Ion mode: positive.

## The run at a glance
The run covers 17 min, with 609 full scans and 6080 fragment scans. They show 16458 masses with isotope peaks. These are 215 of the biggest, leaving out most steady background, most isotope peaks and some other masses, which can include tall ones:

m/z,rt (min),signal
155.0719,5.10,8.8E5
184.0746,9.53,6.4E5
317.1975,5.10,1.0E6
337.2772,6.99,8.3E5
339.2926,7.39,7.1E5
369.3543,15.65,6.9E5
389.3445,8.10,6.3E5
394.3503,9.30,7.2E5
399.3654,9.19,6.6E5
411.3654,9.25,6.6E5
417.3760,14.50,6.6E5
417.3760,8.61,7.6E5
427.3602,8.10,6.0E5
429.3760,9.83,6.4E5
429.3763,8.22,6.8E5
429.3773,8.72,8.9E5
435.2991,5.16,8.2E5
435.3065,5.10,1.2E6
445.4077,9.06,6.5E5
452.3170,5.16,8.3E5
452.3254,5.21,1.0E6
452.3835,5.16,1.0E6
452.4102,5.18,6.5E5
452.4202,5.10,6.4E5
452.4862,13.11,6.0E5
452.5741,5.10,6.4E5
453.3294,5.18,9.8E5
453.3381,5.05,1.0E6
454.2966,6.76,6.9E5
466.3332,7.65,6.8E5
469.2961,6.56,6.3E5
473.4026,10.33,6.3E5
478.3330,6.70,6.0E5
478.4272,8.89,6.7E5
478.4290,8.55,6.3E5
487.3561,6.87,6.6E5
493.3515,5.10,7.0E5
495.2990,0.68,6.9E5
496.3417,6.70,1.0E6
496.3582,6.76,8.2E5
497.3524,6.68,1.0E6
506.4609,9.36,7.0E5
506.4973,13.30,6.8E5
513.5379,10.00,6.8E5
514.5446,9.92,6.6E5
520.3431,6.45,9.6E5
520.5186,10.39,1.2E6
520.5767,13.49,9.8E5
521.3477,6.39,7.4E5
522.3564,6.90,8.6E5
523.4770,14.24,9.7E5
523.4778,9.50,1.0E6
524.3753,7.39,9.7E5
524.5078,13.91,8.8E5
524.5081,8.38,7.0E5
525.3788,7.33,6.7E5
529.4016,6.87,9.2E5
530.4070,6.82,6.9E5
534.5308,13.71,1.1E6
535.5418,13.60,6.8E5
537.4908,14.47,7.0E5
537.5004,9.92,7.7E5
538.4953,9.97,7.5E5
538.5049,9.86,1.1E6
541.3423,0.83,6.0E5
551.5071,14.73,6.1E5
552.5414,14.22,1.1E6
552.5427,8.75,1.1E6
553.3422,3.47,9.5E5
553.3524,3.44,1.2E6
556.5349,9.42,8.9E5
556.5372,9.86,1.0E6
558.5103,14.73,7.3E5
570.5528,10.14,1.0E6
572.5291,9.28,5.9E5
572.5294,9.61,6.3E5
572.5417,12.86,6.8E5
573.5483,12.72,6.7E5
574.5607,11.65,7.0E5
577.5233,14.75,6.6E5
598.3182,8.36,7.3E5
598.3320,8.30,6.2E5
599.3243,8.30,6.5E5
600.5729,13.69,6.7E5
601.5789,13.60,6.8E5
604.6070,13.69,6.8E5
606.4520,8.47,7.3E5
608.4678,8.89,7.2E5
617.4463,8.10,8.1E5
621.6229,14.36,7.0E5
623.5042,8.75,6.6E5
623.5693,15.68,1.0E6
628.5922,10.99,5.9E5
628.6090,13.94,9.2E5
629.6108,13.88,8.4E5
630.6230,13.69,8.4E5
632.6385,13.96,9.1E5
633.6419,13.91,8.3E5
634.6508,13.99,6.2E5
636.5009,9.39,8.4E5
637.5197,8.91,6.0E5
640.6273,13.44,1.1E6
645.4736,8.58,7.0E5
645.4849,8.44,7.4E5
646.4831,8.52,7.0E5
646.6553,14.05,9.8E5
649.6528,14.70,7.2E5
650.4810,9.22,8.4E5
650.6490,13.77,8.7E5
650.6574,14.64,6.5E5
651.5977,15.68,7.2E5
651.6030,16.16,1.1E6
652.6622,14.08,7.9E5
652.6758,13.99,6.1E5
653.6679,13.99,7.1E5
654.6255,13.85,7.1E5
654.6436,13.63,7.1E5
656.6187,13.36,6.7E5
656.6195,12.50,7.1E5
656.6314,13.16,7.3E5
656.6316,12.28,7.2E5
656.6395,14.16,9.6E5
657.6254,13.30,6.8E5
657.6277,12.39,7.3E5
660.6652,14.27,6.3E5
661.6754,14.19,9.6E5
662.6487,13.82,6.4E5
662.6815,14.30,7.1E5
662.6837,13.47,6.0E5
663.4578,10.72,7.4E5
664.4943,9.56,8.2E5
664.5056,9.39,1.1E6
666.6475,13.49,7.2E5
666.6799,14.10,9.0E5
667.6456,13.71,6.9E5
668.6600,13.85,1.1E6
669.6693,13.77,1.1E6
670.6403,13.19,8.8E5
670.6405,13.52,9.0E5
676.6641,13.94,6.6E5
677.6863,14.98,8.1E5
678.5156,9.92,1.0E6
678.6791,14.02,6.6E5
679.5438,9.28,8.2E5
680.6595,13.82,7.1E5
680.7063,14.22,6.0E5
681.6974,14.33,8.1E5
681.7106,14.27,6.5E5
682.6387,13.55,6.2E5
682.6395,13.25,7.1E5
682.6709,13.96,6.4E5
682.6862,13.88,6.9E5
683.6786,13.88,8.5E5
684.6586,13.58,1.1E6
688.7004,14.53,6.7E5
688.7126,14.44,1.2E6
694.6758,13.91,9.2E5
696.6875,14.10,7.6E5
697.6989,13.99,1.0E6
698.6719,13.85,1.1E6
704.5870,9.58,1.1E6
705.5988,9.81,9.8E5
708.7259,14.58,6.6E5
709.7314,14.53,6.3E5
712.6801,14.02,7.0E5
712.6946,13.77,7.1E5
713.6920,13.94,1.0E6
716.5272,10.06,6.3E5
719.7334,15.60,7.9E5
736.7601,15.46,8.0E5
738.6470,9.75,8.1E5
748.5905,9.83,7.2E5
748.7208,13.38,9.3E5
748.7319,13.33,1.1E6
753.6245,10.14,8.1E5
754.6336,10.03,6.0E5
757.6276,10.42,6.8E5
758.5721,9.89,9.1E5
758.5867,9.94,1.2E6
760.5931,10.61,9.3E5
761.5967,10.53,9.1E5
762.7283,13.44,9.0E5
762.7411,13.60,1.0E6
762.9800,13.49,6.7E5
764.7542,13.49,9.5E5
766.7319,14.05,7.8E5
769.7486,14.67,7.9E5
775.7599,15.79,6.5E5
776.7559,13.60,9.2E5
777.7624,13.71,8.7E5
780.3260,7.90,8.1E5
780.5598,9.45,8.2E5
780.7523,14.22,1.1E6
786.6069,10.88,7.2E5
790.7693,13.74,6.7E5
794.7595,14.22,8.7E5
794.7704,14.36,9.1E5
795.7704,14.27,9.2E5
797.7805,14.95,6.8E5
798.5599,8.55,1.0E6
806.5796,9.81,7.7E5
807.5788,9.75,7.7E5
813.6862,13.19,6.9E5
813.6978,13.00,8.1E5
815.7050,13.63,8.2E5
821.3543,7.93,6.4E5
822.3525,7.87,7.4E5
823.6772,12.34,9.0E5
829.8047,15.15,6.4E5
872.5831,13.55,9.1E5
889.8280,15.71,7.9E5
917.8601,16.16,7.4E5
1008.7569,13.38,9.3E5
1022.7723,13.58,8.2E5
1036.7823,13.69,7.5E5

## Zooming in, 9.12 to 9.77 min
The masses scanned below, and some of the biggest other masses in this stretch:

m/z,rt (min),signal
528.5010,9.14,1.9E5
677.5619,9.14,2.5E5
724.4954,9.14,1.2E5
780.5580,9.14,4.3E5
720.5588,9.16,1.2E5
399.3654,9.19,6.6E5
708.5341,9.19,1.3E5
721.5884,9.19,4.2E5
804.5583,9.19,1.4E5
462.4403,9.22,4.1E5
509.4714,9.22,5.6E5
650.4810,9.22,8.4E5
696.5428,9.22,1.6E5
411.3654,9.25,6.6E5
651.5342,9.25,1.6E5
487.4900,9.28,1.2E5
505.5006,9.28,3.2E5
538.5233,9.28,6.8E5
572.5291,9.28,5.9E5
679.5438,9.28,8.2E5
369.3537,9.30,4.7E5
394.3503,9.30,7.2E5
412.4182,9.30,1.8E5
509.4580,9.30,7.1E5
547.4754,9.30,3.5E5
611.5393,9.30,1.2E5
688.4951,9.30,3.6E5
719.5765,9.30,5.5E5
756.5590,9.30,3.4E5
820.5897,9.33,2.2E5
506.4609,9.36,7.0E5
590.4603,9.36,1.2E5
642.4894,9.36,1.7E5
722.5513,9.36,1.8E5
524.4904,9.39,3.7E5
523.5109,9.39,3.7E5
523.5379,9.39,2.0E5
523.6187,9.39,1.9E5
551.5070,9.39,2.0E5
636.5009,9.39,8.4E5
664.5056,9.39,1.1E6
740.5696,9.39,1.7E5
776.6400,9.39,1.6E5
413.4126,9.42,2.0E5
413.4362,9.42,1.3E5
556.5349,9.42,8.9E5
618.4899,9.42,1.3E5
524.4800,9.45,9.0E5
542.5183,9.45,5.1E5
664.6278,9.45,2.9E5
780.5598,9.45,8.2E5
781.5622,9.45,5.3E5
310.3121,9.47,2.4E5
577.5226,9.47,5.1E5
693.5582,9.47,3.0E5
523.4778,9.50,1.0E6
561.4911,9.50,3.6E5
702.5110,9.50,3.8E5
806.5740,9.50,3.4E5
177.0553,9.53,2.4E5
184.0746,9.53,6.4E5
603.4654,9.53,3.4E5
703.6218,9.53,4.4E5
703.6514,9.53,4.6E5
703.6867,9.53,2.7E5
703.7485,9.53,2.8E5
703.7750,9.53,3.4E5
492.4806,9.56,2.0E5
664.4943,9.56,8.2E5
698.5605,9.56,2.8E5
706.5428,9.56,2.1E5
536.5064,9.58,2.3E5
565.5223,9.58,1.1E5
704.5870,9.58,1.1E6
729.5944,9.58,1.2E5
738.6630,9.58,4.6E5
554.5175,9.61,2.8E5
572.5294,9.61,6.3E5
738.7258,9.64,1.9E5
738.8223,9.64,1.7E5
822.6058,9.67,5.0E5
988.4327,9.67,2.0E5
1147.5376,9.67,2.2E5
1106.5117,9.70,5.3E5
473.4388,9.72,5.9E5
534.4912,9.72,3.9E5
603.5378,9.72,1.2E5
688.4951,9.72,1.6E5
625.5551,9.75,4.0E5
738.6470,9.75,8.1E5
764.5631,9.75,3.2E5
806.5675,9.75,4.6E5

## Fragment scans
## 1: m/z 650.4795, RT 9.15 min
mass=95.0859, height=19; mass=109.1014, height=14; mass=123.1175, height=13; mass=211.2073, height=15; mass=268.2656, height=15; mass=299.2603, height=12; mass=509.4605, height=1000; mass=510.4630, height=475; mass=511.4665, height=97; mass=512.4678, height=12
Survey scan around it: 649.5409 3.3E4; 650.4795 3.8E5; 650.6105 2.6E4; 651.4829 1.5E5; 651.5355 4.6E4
PE 29:0, C34H68NO8P, [M+H]+; phosphatidylethanolamine by its class-specific fragments. Sum composition; the individual chains are not resolved.
Assigned peaks:
509.4605 C32H61O4+

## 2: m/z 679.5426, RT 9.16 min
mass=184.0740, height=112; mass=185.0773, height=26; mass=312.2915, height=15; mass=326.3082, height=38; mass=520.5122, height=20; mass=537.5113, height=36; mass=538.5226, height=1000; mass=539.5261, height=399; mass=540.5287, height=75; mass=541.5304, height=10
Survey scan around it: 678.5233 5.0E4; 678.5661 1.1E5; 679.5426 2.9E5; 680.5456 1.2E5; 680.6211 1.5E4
Likely inorganic or metal-containing ion.

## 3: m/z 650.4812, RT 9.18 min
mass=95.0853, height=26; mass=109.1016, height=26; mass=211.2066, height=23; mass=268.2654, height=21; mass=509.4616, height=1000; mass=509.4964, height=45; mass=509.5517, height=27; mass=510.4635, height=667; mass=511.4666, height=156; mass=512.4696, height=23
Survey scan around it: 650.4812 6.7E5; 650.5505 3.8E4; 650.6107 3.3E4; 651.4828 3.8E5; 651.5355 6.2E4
Level 3: PE 29:0 | C34H68NO8P | [M+H]+.
Assigned peaks:
509.4964 C33H65O3+
509.4616 C32H61O4+

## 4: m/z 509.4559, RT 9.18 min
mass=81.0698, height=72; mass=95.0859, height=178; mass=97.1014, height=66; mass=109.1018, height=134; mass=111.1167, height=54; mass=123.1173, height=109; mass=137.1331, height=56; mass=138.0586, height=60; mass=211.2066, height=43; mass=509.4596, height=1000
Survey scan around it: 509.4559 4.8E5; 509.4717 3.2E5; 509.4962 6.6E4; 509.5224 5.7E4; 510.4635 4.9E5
By mass alone: 137.1331 C10H17+, 123.1173 C9H15+, 111.1167 C8H15+, 109.1018 C8H13+, 97.1014 C7H13+, 95.0859 C7H11+, 81.0698 C6H9+. The spectrum may be mixed.

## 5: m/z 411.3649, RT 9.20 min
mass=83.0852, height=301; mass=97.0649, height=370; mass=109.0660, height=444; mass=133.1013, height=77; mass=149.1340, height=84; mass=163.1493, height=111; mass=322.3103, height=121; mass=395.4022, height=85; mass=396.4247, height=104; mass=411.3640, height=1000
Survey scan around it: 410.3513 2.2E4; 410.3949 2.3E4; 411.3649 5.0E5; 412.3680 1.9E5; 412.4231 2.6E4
Composition C29H47O+; not identified further. Likely class: Steroids and steroid derivatives.
Assigned peaks:
411.3640 C29H47O+ precursor
163.1493 C12H19+
149.1340 C11H17+
133.1013 C10H13+
109.0660 C7H9O+
97.0649 C6H9O+
83.0852 C6H11+

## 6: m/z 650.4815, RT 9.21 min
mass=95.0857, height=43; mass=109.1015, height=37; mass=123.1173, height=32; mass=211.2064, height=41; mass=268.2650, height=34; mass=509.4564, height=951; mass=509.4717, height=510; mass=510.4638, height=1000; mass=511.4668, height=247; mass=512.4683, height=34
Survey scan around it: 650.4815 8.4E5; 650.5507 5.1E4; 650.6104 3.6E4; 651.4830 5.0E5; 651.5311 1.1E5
phosphatidylethanolamine; PE 29:0; C34H68NO8P; [M+H]+. Only the total of carbons and double bonds is known.
Assigned peaks:
509.4564 C32H61O4+
211.2064 C14H27O+
95.0857 C7H11+

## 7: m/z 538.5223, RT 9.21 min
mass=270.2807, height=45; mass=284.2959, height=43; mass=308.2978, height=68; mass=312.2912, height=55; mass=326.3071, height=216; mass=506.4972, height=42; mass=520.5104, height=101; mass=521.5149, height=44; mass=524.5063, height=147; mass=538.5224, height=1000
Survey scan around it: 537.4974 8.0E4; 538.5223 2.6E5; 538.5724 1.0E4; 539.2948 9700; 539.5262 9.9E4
Composition C34H68NO3+; not identified further. Likely class: Sphingolipids.
Assigned peaks:
538.5224 C34H68NO3+ precursor
524.5063 C33H66NO3+ (CH2 lost)
520.5104 C34H66NO2+ (H2O lost)
506.4972 C33H64NO2+ (CH4O lost)
326.3071 C20H40NO2+
312.2912 C19H38NO2+
308.2978 C20H38NO+
284.2959 C18H38NO+
270.2807 C17H36NO+

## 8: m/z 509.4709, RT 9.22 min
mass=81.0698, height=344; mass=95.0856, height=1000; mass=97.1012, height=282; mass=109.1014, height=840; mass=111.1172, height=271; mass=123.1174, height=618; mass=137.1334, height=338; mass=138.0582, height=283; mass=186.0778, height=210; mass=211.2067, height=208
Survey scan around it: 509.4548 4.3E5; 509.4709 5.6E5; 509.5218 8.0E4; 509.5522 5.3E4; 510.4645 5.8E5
Appears at about the same time as scan 6, which has this ion among its fragments, so it may be a piece broken off in the ion source. Without that clue: By mass alone: 137.1334 C10H17+, 123.1174 C9H15+, 111.1172 C8H15+, 109.1014 C8H13+, 97.1012 C7H13+, 95.0856 C7H11+, 81.0698 C6H9+. Candidate ion formulas, none certain: C31H61N2O3+, score 0.40. The spectrum may be mixed.

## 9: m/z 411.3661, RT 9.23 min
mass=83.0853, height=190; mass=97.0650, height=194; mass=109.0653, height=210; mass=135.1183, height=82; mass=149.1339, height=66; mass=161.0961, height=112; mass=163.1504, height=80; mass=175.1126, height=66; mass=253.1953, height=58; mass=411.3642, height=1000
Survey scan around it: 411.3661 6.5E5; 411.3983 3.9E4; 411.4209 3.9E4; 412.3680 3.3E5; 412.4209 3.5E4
C29H47O+; most likely C29H46O as [M+H]+. No structure assigned. Likely class: Steroids and steroid derivatives.
Ranked candidates for C29H46O [M+H]+:
49% Stigmasta-4,22-dien-3-one, CCC(C=CC(C)C1CCC2C3CCC4=CC(=O)CCC4(C)C3CCC12C)C(C)C
51% none of these
Assigned peaks:
411.3642 C29H47O+ precursor
253.1953 C19H25+
175.1126 C12H15O+
161.0961 C11H13O+
149.1339 C11H17+
135.1183 C10H15+
109.0653 C7H9O+
97.0650 C6H9O+
83.0853 C6H11+

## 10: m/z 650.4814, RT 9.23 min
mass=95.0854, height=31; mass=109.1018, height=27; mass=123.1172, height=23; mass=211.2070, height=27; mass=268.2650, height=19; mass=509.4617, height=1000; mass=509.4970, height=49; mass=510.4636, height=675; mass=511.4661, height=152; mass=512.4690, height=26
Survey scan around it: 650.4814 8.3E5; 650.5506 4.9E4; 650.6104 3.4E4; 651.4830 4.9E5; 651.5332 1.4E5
phosphatidylethanolamine; PE 29:0; C34H68NO8P; [M+H]+.
Assigned peaks:
509.4970 C33H65O3+
509.4617 C32H61O4+

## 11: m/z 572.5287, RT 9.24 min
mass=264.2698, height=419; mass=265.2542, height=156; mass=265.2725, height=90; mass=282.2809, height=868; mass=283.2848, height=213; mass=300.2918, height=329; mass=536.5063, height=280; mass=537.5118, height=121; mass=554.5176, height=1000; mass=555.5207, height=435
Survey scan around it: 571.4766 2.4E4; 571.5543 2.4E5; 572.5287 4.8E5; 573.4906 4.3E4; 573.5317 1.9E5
C34H70NO5+; most likely C34H69NO5 as [M+H]+. No structure assigned.
Assigned peaks:
554.5176 C34H68NO4+ (H2O lost)
536.5063 C34H66NO3+ (2 H2O lost)
300.2918 C18H38NO2+
282.2809 C18H36NO+
265.2542 C18H33O+
264.2698 C18H34N+

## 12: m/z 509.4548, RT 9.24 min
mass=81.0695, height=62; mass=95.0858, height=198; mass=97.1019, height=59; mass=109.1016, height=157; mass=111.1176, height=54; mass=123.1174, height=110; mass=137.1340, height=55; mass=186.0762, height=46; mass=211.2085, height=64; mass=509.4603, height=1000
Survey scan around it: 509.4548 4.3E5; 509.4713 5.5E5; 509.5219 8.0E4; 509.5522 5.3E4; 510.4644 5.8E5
By mass alone: 137.1340 C10H17+, 123.1174 C9H15+, 111.1176 C8H15+, 109.1016 C8H13+, 97.1019 C7H13+, 95.0858 C7H11+, 81.0695 C6H9+. The spectrum may be mixed.

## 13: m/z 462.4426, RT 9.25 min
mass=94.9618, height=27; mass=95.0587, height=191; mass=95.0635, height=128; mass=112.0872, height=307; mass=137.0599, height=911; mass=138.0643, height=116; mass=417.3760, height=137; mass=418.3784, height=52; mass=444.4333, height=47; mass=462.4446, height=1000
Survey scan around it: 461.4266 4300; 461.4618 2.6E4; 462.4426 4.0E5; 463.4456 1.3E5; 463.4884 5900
Candidate ion formulas, none certain: C29H56N3O+, score 0.25.

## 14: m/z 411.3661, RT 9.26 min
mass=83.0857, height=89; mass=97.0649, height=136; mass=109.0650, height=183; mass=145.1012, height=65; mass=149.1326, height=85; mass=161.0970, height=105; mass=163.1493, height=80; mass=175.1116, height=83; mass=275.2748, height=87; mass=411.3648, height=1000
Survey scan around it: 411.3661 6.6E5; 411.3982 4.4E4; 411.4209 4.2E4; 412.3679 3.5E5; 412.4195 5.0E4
C29H47O+; most likely C29H46O as [M+H]+. No structure assigned. Likely class: Steroids and steroid derivatives.
Ranked candidates for C29H46O [M+H]+:
49% Stigmasta-4,22-dien-3-one, CCC(C=CC(C)C1CCC2C3CCC4=CC(=O)CCC4(C)C3CCC12C)C(C)C
51% none of these
Assigned peaks:
411.3648 C29H47O+ precursor
275.2748 C20H35+
175.1116 C12H15O+
163.1493 C12H19+
161.0970 C11H13O+
149.1326 C11H17+
145.1012 C11H13+
109.0650 C7H9O+
97.0649 C6H9O+
83.0857 C6H11+

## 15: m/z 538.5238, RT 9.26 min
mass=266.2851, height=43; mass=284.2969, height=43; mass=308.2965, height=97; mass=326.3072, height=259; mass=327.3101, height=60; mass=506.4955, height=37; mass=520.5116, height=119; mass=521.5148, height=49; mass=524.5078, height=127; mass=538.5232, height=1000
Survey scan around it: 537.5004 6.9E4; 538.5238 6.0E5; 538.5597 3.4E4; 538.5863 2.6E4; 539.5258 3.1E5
Composition C34H68NO3+; not identified further. Likely class: Sphingolipids.
Assigned peaks:
538.5232 C34H68NO3+ precursor
524.5078 C33H66NO3+ (CH2 lost)
520.5116 C34H66NO2+ (H2O lost)
506.4955 C33H64NO2+ (CH4O lost)
326.3072 C20H40NO2+
308.2965 C20H38NO+
284.2969 C18H38NO+
266.2851 C18H36N+

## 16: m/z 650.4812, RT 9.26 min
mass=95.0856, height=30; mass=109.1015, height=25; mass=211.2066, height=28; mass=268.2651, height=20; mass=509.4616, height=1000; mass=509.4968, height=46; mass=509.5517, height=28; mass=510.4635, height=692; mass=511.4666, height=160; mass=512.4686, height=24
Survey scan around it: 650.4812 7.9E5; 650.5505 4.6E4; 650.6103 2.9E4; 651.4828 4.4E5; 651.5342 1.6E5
Level 3: PE 29:0 | C34H68NO8P | [M+H]+. Only the total of carbons and double bonds is known.
Assigned peaks:
509.4968 C33H65O3+
509.4616 C32H61O4+

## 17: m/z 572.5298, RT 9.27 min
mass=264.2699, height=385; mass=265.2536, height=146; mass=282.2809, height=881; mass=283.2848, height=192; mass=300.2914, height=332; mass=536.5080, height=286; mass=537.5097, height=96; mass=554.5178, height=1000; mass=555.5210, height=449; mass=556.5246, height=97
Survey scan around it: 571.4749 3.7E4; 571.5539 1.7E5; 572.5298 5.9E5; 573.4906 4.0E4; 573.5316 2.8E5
C34H70NO5+; most likely C34H69NO5 as [M+H]+. No structure assigned.
Assigned peaks:
554.5178 C34H68NO4+ (H2O lost)
536.5080 C34H66NO3+ (2 H2O lost)
300.2914 C18H38NO2+
282.2809 C18H36NO+
265.2536 C18H33O+
264.2699 C18H34N+

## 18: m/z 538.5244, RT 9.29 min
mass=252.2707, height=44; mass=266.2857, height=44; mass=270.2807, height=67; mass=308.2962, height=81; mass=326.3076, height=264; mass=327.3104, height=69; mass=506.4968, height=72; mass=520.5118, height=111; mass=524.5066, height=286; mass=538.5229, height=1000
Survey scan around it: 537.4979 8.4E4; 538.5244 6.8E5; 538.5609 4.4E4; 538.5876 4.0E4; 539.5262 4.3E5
Composition C34H68NO3+; not identified further. Likely class: Sphingolipids.
Assigned peaks:
538.5229 C34H68NO3+ precursor
524.5066 C33H66NO3+ (CH2 lost)
520.5118 C34H66NO2+ (H2O lost)
506.4968 C33H64NO2+ (CH4O lost)
326.3076 C20H40NO2+
308.2962 C20H38NO+
270.2807 C17H36NO+
266.2857 C18H36N+
252.2707 C17H34N+

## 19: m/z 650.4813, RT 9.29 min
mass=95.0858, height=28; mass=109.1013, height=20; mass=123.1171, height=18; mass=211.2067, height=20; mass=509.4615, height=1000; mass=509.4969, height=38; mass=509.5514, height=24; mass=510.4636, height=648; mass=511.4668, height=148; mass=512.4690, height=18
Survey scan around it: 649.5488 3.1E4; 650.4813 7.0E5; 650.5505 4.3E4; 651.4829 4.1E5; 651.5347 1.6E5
phosphatidylethanolamine; PE 29:0; C34H68NO8P; [M+H]+.
Assigned peaks:
509.4615 C32H61O4+

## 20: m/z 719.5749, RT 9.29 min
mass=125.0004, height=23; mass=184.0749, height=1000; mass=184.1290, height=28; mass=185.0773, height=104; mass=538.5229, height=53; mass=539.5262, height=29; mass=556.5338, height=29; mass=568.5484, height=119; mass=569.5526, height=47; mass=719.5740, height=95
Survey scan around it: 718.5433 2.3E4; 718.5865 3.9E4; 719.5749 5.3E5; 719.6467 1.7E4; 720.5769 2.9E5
C39H80N2O7P+; most likely C39H79N2O7P as [M+H]+. No structure assigned.
Assigned peaks:
719.5740 C39H80N2O7P+ precursor
538.5229 C34H68NO3+
184.0749 C5H15NO4P+

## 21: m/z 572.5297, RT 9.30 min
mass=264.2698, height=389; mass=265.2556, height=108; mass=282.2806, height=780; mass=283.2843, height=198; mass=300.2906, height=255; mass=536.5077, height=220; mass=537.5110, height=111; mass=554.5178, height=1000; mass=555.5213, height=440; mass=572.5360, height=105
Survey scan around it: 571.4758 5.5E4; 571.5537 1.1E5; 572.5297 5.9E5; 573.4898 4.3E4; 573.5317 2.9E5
C34H70NO5+; most likely C34H69NO5 as [M+H]+. No structure assigned.
Assigned peaks:
554.5178 C34H68NO4+ (H2O lost)
536.5077 C34H66NO3+ (2 H2O lost)
300.2906 C18H38NO2+
282.2806 C18H36NO+
264.2698 C18H34N+

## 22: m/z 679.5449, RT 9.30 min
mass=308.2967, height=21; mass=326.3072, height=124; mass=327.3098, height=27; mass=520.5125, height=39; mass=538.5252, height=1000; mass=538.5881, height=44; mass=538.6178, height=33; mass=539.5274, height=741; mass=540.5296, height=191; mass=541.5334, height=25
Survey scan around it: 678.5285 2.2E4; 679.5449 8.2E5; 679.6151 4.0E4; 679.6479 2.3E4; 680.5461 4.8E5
A weak lead: PE-Cer 34:0;O3, C36H75N2O7P, [M+H]+.
Assigned peaks:
326.3072 C20H40NO2+

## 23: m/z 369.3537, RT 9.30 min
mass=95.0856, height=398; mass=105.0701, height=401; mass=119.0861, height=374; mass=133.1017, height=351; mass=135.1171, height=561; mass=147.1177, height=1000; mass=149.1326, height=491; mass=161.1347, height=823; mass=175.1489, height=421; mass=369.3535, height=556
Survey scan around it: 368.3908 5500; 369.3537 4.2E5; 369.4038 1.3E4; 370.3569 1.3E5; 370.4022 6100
C27H45+; most likely C27H48O2 as [M+H-2H2O]+. No structure assigned. Likely class: Steroids and steroid derivatives.
Ranked candidates for C27H48O2 [M+H-2H2O]+:
13% 5-beta-cholestan-3-beta,6-beta-diol, CC(C)CCCC(C)C1CCC2C3CC(O)C4CC(O)CCC4(C)C3CCC12C
6% CC(C)CCCC(C)C1CCC2C3CCC4CC(O)CC(O)C4(C)C3CCC12C
5% 5beta-cholestane-3alpha,7alpha-diol, CC(C)CCCC(C)C1CCC2C3C(O)CC4CC(O)CCC4(C)C3CCC12C
5% 5alpha-Hydroxycholesterol, CC(C)CCCC(C)C1CCC2C3CCC4(O)CC(O)CCC4(C)C3CCC12C
71% none of these
Assigned peaks:
369.3535 C27H45+ precursor
175.1489 C13H19+
149.1326 C11H17+
147.1177 C11H15+
135.1171 C10H15+
133.1017 C10H13+
119.0861 C9H11+
105.0701 C8H9+
95.0856 C7H11+

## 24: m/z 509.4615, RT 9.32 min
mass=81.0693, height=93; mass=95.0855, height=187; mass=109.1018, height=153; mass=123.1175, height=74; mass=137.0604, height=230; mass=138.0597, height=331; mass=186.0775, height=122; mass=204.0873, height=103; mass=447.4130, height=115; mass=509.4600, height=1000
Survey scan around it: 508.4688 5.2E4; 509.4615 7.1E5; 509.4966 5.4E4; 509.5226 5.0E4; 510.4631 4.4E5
By mass alone: 123.1175 C9H15+, 109.1018 C8H13+, 95.0855 C7H11+.

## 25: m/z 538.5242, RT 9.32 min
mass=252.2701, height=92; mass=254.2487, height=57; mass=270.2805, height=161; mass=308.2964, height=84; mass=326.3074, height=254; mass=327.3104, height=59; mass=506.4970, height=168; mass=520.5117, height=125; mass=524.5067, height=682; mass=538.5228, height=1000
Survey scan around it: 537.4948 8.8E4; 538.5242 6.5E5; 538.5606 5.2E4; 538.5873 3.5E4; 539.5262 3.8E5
Composition C34H68NO3+; not identified further. Likely class: Sphingolipids.
Assigned peaks:
538.5228 C34H68NO3+ precursor
524.5067 C33H66NO3+ (CH2 lost)
520.5117 C34H66NO2+ (H2O lost)
506.4970 C33H64NO2+ (CH4O lost)
326.3074 C20H40NO2+
308.2964 C20H38NO+
270.2805 C17H36NO+
254.2487 C16H32NO+
252.2701 C17H34N+

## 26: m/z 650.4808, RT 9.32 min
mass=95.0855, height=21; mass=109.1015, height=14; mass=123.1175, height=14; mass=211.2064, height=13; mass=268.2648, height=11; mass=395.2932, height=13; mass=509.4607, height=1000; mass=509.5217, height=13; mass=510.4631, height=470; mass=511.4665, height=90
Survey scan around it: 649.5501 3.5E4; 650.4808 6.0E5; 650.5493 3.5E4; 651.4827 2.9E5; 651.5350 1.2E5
[M+H]+ of PE 29:0, C34H68NO8P (rule-based lipid annotation).
Assigned peaks:
509.4607 C32H61O4+

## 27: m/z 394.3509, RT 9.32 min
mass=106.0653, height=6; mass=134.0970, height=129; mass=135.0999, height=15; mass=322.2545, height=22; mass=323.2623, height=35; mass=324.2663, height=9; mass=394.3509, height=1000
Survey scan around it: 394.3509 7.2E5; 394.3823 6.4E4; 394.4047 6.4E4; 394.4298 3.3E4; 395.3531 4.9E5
By mass alone: 134.0970 C9H12N+.

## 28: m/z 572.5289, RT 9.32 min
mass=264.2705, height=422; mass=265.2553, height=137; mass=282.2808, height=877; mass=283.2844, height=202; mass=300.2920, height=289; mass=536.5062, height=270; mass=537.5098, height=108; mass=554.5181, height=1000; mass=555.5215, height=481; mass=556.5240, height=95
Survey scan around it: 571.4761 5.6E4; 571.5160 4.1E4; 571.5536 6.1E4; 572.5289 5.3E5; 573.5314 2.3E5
C34H70NO5+; most likely C34H69NO5 as [M+H]+. No structure assigned.
Assigned peaks:
554.5181 C34H68NO4+ (H2O lost)
536.5062 C34H66NO3+ (2 H2O lost)
300.2920 C18H38NO2+
282.2808 C18H36NO+
265.2553 C18H33O+
264.2705 C18H34N+

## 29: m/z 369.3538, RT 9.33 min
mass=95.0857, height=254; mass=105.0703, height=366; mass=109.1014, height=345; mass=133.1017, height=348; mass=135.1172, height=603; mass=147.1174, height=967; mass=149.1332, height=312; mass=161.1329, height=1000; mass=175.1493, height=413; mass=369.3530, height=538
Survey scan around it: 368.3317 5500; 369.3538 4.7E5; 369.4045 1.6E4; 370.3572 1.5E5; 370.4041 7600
Composition C27H45+; not identified further. Likely class: Steroids and steroid derivatives.
Assigned peaks:
369.3530 C27H45+ precursor
175.1493 C13H19+
161.1329 C12H17+
149.1332 C11H17+
147.1174 C11H15+
135.1172 C10H15+
133.1017 C10H13+
109.1014 C8H13+
105.0703 C8H9+
95.0857 C7H11+

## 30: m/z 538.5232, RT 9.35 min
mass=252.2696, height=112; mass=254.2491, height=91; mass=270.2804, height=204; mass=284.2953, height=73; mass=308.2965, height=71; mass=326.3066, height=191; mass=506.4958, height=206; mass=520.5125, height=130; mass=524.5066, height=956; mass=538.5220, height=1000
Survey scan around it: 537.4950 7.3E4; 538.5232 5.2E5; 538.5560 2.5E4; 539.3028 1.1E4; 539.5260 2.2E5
Composition C34H68NO3+; not identified further. Likely class: Sphingolipids.
Assigned peaks:
538.5220 C34H68NO3+ precursor
524.5066 C33H66NO3+ (CH2 lost)
520.5125 C34H66NO2+ (H2O lost)
506.4958 C33H64NO2+ (CH4O lost)
326.3066 C20H40NO2+
308.2965 C20H38NO+
284.2953 C18H38NO+
270.2804 C17H36NO+
254.2491 C16H32NO+
252.2696 C17H34N+

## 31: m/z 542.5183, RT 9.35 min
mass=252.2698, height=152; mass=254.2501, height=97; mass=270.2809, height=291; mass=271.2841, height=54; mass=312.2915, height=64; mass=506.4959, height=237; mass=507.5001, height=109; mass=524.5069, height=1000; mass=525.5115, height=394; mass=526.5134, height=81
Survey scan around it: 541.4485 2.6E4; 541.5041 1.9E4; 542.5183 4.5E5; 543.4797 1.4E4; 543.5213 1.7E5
C33H68NO4+; most likely C33H67NO4 as [M+H]+. No structure assigned. Likely class: Sphingolipids.
Assigned peaks:
524.5069 C33H66NO3+ (H2O lost)
506.4959 C33H64NO2+ (2 H2O lost)
312.2915 C19H38NO2+
270.2809 C17H36NO+
254.2501 C16H32NO+
252.2698 C17H34N+

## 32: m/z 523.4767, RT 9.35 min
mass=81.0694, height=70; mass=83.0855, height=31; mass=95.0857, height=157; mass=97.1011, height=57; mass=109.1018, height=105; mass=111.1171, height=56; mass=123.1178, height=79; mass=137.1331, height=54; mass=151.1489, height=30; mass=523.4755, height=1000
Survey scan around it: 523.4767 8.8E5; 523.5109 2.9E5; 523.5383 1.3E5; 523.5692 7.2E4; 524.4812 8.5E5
By mass alone: 151.1489 C11H19+, 137.1331 C10H17+, 123.1178 C9H15+, 111.1171 C8H15+, 109.1018 C8H13+, 97.1011 C7H13+, 95.0857 C7H11+, 83.0855 C6H11+.

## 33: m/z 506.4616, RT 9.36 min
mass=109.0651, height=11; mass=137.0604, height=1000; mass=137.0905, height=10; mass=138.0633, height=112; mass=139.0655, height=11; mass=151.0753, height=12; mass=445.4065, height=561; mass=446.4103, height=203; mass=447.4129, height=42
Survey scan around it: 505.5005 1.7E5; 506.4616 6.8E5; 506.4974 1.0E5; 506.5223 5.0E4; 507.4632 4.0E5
Candidate ion formulas, none certain: C32H60NO3+, score 0.38.

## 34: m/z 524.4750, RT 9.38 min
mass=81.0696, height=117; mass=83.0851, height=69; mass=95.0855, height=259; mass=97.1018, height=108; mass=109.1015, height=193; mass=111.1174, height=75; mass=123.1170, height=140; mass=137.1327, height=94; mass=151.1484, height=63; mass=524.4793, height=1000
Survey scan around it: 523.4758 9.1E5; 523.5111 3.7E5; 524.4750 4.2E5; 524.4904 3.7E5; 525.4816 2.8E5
By mass alone: 151.1484 C11H19+, 137.1327 C10H17+, 123.1170 C9H15+, 111.1174 C8H15+, 109.1015 C8H13+, 97.1018 C7H13+, 95.0855 C7H11+, 83.0851 C6H11+, 81.0696 C6H9+. The spectrum may be mixed.

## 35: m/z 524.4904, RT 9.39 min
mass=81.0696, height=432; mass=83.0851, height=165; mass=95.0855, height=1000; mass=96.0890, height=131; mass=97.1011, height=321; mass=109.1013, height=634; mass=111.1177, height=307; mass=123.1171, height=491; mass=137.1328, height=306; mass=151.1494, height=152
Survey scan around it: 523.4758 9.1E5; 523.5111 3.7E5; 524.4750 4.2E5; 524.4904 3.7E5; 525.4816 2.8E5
By mass alone: 151.1494 C11H19+, 137.1328 C10H17+, 123.1171 C9H15+, 111.1177 C8H15+, 109.1013 C8H13+, 97.1011 C7H13+, 95.0855 C7H11+, 83.0851 C6H11+, 81.0696 C6H9+. The spectrum may be mixed.

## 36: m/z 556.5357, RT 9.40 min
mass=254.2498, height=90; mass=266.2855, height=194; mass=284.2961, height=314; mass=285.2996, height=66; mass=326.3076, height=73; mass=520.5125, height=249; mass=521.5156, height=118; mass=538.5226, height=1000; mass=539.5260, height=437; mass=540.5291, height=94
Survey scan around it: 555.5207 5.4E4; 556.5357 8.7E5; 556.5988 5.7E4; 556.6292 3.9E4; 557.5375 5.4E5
Probably Cer 34:0;O3, C34H69NO4, as [M+H]+.
Assigned peaks:
538.5226 C34H68NO3+ (H2O lost)
520.5125 C34H66NO2+ (2 H2O lost)
326.3076 C20H40NO2+
284.2961 C18H38NO+
266.2855 C18H36N+
254.2498 C16H32NO+

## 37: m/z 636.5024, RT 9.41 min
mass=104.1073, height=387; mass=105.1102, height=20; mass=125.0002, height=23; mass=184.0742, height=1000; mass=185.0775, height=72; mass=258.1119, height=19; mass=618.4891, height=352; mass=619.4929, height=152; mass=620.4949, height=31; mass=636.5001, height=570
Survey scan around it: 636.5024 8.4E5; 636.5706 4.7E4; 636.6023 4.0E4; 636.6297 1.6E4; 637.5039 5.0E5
A weak lead: LPC 26:0, C34H70NO7P, [M+H]+.
Assigned peaks:
636.5001 C34H71NO7P+ precursor
618.4891 C34H69NO6P+ (H2O lost)
184.0742 C5H15NO4P+
104.1073 C5H14NO+

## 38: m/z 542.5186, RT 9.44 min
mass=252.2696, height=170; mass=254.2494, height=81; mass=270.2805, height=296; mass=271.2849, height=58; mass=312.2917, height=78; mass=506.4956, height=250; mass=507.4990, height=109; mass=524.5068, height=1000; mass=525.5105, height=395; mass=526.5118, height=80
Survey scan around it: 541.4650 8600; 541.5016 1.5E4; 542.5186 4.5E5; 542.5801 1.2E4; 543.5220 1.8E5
C33H68NO4+; most likely C33H67NO4 as [M+H]+. No structure assigned. Likely class: Sphingolipids.
Assigned peaks:
524.5068 C33H66NO3+ (H2O lost)
506.4956 C33H64NO2+ (2 H2O lost)
312.2917 C19H38NO2+
270.2805 C17H36NO+
254.2494 C16H32NO+
252.2696 C17H34N+

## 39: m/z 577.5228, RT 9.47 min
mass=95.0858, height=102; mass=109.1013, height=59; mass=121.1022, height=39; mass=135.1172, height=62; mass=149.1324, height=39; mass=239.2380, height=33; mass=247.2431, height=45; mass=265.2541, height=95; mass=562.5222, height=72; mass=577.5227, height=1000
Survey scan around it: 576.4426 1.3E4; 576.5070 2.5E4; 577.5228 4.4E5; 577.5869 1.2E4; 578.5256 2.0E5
C37H69O4+; most likely C37H70O5 as [M+H-H2O]+. No structure assigned. Likely class: Glycerolipids.
Assigned peaks:
577.5227 C37H69O4+ precursor
265.2541 C18H33O+
247.2431 C18H31+
239.2380 C16H31O+
149.1324 C11H17+
135.1172 C10H15+
121.1022 C9H13+
109.1013 C8H13+
95.0858 C7H11+

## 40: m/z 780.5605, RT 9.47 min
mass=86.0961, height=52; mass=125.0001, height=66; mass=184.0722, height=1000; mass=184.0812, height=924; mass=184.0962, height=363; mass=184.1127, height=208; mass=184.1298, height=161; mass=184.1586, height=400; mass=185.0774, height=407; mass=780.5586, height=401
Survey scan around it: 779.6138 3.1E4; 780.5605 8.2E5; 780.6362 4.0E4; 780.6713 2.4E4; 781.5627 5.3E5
Lipid: PC 36:5 (C44H78NO8P, [M+H]+). Only the total of carbons and double bonds is known.
Assigned peaks:
780.5586 C44H79NO8P+ precursor
184.1127 C13H14N+
184.0962 C9H14NO3+
125.0001 C2H6O4P+
86.0961 C5H12N+

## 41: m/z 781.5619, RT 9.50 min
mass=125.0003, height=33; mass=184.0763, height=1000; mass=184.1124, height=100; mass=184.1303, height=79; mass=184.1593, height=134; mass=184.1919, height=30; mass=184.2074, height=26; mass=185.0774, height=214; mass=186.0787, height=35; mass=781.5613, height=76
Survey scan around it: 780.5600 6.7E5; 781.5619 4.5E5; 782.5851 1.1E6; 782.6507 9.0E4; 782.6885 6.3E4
[M+H]+ of PC 36:5, C44H78NO8P. The selected precursor is its M+1 isotope peak.

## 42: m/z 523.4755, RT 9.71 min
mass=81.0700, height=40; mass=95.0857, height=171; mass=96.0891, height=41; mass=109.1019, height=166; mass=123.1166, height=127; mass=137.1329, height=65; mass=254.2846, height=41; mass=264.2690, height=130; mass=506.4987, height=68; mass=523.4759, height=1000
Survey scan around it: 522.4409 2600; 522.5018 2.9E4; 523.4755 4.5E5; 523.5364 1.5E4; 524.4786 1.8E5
By mass alone: 137.1329 C10H17+, 123.1166 C9H15+, 109.1019 C8H13+, 95.0857 C7H11+, 81.0700 C6H9+.

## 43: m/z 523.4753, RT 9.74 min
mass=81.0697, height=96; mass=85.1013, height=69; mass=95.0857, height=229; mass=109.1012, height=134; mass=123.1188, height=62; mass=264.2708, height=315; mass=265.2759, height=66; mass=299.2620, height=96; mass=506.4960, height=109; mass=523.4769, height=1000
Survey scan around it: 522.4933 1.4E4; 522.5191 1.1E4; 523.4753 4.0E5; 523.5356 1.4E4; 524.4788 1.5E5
Ion formula probably C33H63O4+. The call may need more than this one scan.

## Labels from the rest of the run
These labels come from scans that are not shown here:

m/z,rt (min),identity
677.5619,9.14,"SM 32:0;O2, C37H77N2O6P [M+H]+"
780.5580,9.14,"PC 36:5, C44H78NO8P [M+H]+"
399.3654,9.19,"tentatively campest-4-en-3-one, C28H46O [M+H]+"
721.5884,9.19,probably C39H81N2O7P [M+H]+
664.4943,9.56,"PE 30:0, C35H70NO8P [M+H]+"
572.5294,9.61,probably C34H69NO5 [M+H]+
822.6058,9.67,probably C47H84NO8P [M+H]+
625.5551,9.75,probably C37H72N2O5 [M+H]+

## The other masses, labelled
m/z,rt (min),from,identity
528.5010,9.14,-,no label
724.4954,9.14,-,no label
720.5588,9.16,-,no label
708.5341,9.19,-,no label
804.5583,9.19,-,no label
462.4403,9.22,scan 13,no label
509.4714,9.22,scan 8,no label
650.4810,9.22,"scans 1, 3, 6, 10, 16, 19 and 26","PE 29:0, C34H68NO8P [M+H]+"
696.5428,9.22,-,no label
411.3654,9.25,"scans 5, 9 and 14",probably C29H46O [M+H]+
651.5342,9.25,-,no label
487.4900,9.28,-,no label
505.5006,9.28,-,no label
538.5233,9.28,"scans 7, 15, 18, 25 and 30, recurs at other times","C34H68NO3+ (perhaps background, or a peak's tail)"
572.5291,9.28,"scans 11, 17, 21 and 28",probably C34H69NO5 [M+H]+
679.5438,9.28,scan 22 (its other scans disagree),"tentatively PE-Cer 34:0;O3, C36H75N2O7P [M+H]+"
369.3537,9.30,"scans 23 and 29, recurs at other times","probably C27H48O2 [M+H-2H2O]+ (perhaps background, or a peak's tail)"
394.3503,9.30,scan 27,no label
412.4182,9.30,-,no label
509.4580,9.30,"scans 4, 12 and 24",no label
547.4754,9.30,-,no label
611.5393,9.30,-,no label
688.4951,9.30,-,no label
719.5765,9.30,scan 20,probably C39H79N2O7P [M+H]+
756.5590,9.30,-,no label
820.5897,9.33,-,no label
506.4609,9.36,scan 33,no label
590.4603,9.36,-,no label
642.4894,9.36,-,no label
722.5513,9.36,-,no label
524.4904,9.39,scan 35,no label
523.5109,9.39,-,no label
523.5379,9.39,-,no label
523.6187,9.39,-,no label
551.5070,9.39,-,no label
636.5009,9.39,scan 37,"tentatively LPC 26:0, C34H70NO7P [M+H]+"
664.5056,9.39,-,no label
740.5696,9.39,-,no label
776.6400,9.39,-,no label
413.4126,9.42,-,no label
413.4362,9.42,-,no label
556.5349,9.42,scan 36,"likely Cer 34:0;O3, C34H69NO4 [M+H]+"
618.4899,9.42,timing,probably [M+H-H2O]+ of the molecule that gives 636.5009 (tentatively LPC 26:0)
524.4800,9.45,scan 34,no label
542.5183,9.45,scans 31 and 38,probably C33H67NO4 [M+H]+
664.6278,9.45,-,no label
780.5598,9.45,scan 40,"PC 36:5, C44H78NO8P [M+H]+"
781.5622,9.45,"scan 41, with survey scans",probably an isotope peak of 780.5598
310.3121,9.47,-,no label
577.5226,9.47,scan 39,probably C37H70O5 [M+H-H2O]+
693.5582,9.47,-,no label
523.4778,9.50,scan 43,tentatively C33H63O4+
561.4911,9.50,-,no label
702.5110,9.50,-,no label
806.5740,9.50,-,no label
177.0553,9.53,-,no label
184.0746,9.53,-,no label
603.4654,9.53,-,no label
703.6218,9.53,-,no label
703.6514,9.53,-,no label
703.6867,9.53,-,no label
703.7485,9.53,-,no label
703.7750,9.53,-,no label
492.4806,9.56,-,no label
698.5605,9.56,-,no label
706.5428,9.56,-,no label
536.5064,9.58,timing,probably [M+H-2H2O]+ of the molecule that gives 572.5294 (C34H69NO5)
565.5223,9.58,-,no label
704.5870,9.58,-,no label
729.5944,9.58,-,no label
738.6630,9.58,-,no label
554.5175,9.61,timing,probably [M+H-H2O]+ of the molecule that gives 572.5294 (C34H69NO5)
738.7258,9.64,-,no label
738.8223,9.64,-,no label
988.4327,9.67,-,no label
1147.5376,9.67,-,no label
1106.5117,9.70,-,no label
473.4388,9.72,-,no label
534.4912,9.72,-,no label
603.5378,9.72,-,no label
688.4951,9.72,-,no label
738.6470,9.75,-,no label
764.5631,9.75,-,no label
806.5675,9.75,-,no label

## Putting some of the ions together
- At 9.39 min, 2 masses probably come from one molecule, tentatively LPC 26:0 (C34H70NO7P): 636.5009 [M+H]+ and 618.4899 [M+H-H2O]+.
- At 9.61 min, 3 masses probably come from one molecule, C34H69NO5: 572.5294 [M+H]+, 554.5175 [M+H-H2O]+ and 536.5064 [M+H-2H2O]+.